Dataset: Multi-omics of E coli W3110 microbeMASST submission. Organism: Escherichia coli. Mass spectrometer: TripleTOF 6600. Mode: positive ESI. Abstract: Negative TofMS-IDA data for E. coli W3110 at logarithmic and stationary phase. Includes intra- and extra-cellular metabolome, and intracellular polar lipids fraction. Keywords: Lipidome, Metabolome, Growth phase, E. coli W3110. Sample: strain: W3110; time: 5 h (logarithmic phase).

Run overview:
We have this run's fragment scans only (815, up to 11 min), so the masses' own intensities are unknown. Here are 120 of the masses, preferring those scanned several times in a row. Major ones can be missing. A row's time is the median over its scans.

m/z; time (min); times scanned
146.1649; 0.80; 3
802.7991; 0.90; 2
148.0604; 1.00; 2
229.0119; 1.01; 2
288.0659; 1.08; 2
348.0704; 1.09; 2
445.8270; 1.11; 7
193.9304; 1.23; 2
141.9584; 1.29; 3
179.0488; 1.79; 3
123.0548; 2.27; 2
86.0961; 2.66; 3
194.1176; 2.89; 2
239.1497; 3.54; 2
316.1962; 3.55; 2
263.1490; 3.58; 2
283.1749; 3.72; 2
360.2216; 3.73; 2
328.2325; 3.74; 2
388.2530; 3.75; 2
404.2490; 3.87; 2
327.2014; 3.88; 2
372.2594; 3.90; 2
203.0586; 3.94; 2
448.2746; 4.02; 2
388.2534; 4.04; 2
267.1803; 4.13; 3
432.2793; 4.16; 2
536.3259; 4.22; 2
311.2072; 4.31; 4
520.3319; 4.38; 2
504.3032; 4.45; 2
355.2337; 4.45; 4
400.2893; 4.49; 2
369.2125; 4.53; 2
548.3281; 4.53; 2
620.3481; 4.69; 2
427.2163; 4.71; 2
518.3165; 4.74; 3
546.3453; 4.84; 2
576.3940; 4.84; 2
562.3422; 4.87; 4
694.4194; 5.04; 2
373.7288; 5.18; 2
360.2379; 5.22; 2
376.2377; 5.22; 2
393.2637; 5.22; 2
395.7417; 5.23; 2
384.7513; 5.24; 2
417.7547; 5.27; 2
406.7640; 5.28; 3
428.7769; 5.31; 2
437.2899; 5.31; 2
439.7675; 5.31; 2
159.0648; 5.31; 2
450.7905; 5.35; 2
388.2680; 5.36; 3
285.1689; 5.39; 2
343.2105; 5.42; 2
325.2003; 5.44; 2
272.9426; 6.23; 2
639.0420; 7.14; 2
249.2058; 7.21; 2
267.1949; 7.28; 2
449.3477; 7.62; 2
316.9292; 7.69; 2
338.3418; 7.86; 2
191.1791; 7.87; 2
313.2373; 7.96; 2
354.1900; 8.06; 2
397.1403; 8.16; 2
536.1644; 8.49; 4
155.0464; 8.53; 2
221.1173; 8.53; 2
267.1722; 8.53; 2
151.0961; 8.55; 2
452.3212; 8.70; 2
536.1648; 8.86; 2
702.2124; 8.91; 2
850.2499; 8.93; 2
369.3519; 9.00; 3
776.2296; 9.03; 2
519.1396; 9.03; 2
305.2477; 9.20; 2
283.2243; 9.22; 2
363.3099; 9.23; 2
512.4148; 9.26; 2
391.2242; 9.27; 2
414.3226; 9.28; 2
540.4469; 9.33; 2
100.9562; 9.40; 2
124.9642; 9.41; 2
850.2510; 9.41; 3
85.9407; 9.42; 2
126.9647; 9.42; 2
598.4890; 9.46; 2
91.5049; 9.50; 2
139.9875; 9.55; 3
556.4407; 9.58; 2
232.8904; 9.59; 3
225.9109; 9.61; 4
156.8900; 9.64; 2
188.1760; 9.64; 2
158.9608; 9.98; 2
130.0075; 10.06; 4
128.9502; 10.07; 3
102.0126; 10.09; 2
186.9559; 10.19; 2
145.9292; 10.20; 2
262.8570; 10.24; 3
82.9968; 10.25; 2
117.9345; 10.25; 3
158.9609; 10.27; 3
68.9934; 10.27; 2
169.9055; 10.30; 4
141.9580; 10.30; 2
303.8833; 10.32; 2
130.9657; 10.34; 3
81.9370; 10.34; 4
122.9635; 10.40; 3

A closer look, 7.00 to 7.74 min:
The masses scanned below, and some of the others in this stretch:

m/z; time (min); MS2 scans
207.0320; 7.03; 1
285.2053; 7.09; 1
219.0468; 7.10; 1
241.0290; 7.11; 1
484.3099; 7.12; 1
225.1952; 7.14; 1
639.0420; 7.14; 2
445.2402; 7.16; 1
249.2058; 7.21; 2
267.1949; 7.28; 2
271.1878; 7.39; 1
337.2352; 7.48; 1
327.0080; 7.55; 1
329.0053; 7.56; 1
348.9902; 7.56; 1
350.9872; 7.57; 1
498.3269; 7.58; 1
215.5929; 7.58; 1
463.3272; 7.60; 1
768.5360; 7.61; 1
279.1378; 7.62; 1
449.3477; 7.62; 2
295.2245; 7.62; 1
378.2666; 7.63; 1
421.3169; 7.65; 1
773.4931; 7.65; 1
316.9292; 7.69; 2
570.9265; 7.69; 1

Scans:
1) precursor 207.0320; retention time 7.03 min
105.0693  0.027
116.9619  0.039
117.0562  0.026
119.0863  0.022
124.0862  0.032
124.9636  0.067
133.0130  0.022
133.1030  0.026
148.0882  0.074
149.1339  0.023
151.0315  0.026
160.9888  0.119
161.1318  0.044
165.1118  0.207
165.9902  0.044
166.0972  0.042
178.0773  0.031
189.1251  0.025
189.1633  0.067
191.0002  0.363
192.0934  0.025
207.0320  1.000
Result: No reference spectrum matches. No confident formula. Neutral losses: C2H6O to 160.9888.

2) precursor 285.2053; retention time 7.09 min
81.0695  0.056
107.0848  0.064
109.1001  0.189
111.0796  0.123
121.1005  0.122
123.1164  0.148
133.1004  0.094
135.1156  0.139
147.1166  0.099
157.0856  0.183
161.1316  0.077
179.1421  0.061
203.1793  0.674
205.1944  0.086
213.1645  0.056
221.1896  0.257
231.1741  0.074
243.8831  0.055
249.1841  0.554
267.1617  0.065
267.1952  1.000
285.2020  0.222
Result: A weak lead: FA 16:2;O2, C16H28O4, [M+H]+.
Peak formulas, by exact mass: 285.2020 C16H29O4+ precursor; 267.1952 C16H27O3+; 249.1841 C16H25O2+; 231.1741 C16H23O+; 221.1896 C15H25O+; 213.1645 C16H21+; 205.1944 C15H25+; 203.1793 C15H23+; 179.1421 C12H19O+; 157.0856 C8H13O3+; 147.1166 C11H15+; 135.1156 C10H15+; 133.1004 C10H13+; 123.1164 C9H15+; 121.1005 C9H13+; 111.0796 C7H11O+; 109.1001 C8H13+; 107.0848 C8H11+; 81.0695 C6H9+

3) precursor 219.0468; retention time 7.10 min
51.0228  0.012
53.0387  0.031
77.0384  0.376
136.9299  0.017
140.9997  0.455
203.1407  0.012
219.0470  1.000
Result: C12H10O2S, seen as [M+H]+; assigned to Diphenylsulfone, O=S(=O)(c1ccccc1)c1ccccc1.
Structure candidates for C12H10O2S [M+H]+, most likely first: 0.90 Diphenylsulfone, O=S(=O)(c1ccccc1)c1ccccc1; 0.10 other
Peak formulas, by exact mass: 219.0470 C12H11O2S+ precursor; 140.9997 C6H5O2S+ (*S(=O)(=O)c1ccccc1); 77.0384 C6H5+ phenyl; 53.0387 C4H5+

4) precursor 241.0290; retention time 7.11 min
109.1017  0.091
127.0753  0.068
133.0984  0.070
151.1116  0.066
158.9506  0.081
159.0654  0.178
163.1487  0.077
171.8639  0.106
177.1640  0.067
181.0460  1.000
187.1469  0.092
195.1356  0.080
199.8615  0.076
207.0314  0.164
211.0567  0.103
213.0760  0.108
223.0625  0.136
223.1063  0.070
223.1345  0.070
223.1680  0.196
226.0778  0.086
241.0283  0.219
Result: Elutes with scan 3, and the two masses fit one molecule, C12H10O2S, as [M+H]+ there and [M+Na]+ here. That would make the ion C12H10NaO2S+.

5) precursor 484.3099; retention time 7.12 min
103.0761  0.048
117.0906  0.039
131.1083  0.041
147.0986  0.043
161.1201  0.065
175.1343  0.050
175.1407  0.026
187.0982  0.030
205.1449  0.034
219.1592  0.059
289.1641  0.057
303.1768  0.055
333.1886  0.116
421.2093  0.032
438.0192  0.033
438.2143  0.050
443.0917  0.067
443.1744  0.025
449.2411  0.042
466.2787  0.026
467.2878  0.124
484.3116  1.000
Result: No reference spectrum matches. No confident formula. Fragments with one fitting formula: 103.0761 C5H11O2+.

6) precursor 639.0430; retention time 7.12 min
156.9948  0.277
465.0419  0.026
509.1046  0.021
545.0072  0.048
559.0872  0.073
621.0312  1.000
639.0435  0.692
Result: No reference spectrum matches. Tentative formulas, best first: C17H25N2O20P2+ 0.28. Neutral losses: H2O to 621.0312.

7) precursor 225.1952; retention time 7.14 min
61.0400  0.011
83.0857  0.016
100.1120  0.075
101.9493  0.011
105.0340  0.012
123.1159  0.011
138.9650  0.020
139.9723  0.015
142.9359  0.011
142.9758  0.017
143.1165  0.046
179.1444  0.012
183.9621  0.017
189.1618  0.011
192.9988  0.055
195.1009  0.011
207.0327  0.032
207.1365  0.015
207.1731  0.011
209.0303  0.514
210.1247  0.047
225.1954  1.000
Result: Best ion formula, uncertain: C13H25N2O+.

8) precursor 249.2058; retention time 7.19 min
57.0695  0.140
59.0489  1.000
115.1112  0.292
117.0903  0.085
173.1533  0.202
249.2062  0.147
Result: Ion C13H29O4+, likely [M+H]+ of C13H28O4; structure open.
Structure candidates for C13H28O4 [M+H]+, most likely first: 0.11 Tri(propylene glycol) butyl ether, CCCCOCC(C)OCC(C)OCC(C)O; 0.04 2-[2-(2-butoxypropoxy)propoxy]propan-1-ol, CCCCOC(C)COC(C)COC(C)CO; 0.03 3-[3-(3-butoxypropoxy)propoxy]propan-1-ol, CCCCOCCCOCCCOCCCO; 0.82 other
Peak formulas, by exact mass: 249.2062 C13H29O4+ precursor; 173.1533 C10H21O2+; 117.0903 C6H13O2+; 115.1112 C7H15O+; 59.0489 C3H7O+; 57.0695 C4H9+

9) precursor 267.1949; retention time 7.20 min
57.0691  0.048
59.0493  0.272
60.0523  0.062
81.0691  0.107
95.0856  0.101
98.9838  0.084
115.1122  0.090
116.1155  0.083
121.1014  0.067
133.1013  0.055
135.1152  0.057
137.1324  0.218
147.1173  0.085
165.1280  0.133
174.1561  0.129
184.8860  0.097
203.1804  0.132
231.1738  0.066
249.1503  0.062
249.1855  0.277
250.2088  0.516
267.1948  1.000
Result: Ion C16H27O3+, likely [M+H]+ of C16H26O3; structure open.
Peak formulas, by exact mass: 267.1948 C16H27O3+ precursor; 249.1855 C16H25O2+; 231.1738 C16H23O+; 165.1280 C11H17O+; 147.1173 C11H15+; 137.1324 C10H17+; 135.1152 C10H15+; 133.1013 C10H13+; 121.1014 C9H13+; 115.1122 C7H15O+; 95.0856 C7H11+; 81.0691 C6H9+; 59.0493 C3H7O+; 57.0691 C4H9+

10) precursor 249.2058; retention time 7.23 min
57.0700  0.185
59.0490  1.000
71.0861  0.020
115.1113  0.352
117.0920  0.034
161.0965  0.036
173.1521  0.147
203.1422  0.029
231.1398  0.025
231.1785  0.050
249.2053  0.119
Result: Ion C13H29O4+, likely [M+H]+ of C13H28O4; structure open.
Structure candidates for C13H28O4 [M+H]+, most likely first: 0.11 Tri(propylene glycol) butyl ether, CCCCOCC(C)OCC(C)OCC(C)O; 0.04 2-[2-(2-butoxypropoxy)propoxy]propan-1-ol, CCCCOC(C)COC(C)COC(C)CO; 0.03 3-[3-(3-butoxypropoxy)propoxy]propan-1-ol, CCCCOCCCOCCCOCCCO; 0.82 other
Peak formulas, by exact mass: 249.2053 C13H29O4+ precursor; 173.1521 C10H21O2+; 115.1113 C7H15O+; 59.0490 C3H7O+; 57.0700 C4H9+

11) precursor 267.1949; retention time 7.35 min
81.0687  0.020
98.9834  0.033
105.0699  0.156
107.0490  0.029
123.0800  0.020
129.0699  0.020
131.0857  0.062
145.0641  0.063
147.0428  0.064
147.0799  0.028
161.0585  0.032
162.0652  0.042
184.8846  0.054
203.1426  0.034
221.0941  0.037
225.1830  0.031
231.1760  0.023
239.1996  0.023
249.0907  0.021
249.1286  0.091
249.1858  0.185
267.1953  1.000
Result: The ion is C16H27O3+.
Peak formulas, by exact mass: 267.1953 C16H27O3+ precursor; 249.1858 C16H25O2+; 239.1996 C15H27O2+; 225.1830 C14H25O2+; 203.1426 C14H19O+; 145.0641 C10H9O+; 131.0857 C10H11+; 129.0699 C10H9+; 123.0800 C8H11O+; 107.0490 C7H7O+; 105.0699 C8H9+; 81.0687 C6H9+

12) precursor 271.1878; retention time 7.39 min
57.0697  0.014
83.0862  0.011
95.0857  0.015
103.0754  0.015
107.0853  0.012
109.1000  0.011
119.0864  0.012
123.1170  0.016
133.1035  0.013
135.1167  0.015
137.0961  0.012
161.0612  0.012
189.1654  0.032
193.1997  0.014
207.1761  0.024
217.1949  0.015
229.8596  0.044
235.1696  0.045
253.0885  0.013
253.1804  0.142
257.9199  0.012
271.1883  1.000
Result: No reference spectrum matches. No confident formula. Fragments with one fitting formula: 57.0697 C4H9+.

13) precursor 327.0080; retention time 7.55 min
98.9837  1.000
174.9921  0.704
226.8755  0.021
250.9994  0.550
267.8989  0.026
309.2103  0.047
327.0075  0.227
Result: Best ion formula, uncertain: C9H19Cl3O4P+.

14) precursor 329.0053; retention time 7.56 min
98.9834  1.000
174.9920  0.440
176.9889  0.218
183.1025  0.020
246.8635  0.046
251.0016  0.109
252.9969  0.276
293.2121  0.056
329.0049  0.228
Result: Best ion formula, uncertain: C9H19Cl3O4P+. The selected precursor is its M+2 isotope peak.

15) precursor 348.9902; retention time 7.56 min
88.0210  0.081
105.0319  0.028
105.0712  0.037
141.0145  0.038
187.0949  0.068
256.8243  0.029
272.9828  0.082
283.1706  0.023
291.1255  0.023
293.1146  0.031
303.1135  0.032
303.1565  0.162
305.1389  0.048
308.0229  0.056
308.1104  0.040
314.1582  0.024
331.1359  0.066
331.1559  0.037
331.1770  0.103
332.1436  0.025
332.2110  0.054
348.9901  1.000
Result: Best ion formula, uncertain: C9H18Cl3NaO4P+. Another ion of the same compound would help confirm this.

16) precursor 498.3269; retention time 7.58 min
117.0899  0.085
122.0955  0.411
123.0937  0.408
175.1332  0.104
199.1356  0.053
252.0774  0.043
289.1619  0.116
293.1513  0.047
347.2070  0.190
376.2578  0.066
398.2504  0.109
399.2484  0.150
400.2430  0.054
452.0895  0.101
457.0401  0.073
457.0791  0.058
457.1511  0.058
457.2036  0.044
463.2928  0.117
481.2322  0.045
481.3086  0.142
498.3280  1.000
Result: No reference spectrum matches. No confident formula. Fragments with one fitting formula: 122.0955 C8H12N+.

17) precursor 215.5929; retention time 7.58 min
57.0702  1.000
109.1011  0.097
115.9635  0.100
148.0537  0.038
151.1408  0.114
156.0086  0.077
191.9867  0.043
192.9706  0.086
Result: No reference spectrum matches. No confident formula.

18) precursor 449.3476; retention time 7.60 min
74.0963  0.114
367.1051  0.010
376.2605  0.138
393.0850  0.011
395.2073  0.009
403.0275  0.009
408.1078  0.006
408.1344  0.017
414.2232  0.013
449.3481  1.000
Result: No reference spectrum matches. Tentative formulas, best first: C25H45N4O3+ 0.08. Fragments with one fitting formula: 74.0963 C4H12N+.

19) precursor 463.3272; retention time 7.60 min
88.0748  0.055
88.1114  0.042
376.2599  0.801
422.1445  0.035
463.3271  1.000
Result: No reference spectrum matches. Tentative formulas, best first: C25H43N4O4+ 0.10. Fragments with one fitting formula: 88.1114 C5H14N+, 88.0748 C4H10NO+.

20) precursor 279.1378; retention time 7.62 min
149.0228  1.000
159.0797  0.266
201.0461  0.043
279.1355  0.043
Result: Best ion formula, uncertain: C19H19O2+. This spectrum alone may not be enough to confirm it. Much of the strong signal is not assigned to this ion.

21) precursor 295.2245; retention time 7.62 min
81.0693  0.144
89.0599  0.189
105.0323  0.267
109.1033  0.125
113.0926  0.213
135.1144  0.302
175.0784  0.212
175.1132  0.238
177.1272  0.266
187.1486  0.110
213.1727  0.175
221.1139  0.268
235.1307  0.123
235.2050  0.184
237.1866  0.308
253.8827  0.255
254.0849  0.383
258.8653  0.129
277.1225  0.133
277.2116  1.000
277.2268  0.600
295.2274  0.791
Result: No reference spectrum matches. No confident formula. Neutral losses: H2O to 277.2116. Fragments with one fitting formula: 89.0599 C4H9O2+, 81.0693 C6H9+.

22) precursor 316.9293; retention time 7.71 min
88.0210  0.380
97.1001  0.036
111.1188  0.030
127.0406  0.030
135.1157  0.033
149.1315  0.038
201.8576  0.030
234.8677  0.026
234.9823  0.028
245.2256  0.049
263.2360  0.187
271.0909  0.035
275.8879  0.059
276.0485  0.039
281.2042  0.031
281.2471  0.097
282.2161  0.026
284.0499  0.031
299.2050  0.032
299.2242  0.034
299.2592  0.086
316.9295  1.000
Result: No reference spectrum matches. No confident formula. Fragments with one fitting formula: 97.1001 C7H13+.

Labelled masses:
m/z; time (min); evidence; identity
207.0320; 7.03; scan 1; unknown
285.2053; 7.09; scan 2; tentatively FA 16:2;O2, C16H28O4 [M+H]+
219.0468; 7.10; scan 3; Diphenylsulfone, C12H10O2S [M+H]+, usually a lab contaminant
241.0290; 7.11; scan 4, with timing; probably [M+Na]+ of the molecule that gives 219.0468 (Diphenylsulfone), usually a lab contaminant
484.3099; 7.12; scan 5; unknown
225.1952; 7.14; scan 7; tentatively C13H25N2O+
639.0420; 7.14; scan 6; unknown
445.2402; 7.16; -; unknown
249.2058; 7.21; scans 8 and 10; probably C13H28O4 [M+H]+
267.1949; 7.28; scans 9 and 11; probably C16H26O3 [M+H]+
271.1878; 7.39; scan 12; unknown
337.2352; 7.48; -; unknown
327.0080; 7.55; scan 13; tentatively C9H19Cl3O4P+
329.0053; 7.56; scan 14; perhaps an isotope peak of C9H19Cl3O4P+
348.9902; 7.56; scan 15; tentatively C9H18Cl3NaO4P+
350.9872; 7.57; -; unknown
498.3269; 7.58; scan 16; unknown
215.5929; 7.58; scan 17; unknown
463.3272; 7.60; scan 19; unknown
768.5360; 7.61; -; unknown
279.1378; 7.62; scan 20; tentatively C19H19O2+ (the spectrum may be mixed)
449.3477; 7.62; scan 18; unknown
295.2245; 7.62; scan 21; unknown
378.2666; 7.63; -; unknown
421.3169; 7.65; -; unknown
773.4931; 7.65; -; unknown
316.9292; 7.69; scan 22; unknown
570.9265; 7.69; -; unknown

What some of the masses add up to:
- At 7.10 min, 2 masses probably come from one molecule, Diphenylsulfone (C12H10O2S), usually a lab contaminant: 219.0468 [M+H]+ and 241.0290 [M+Na]+.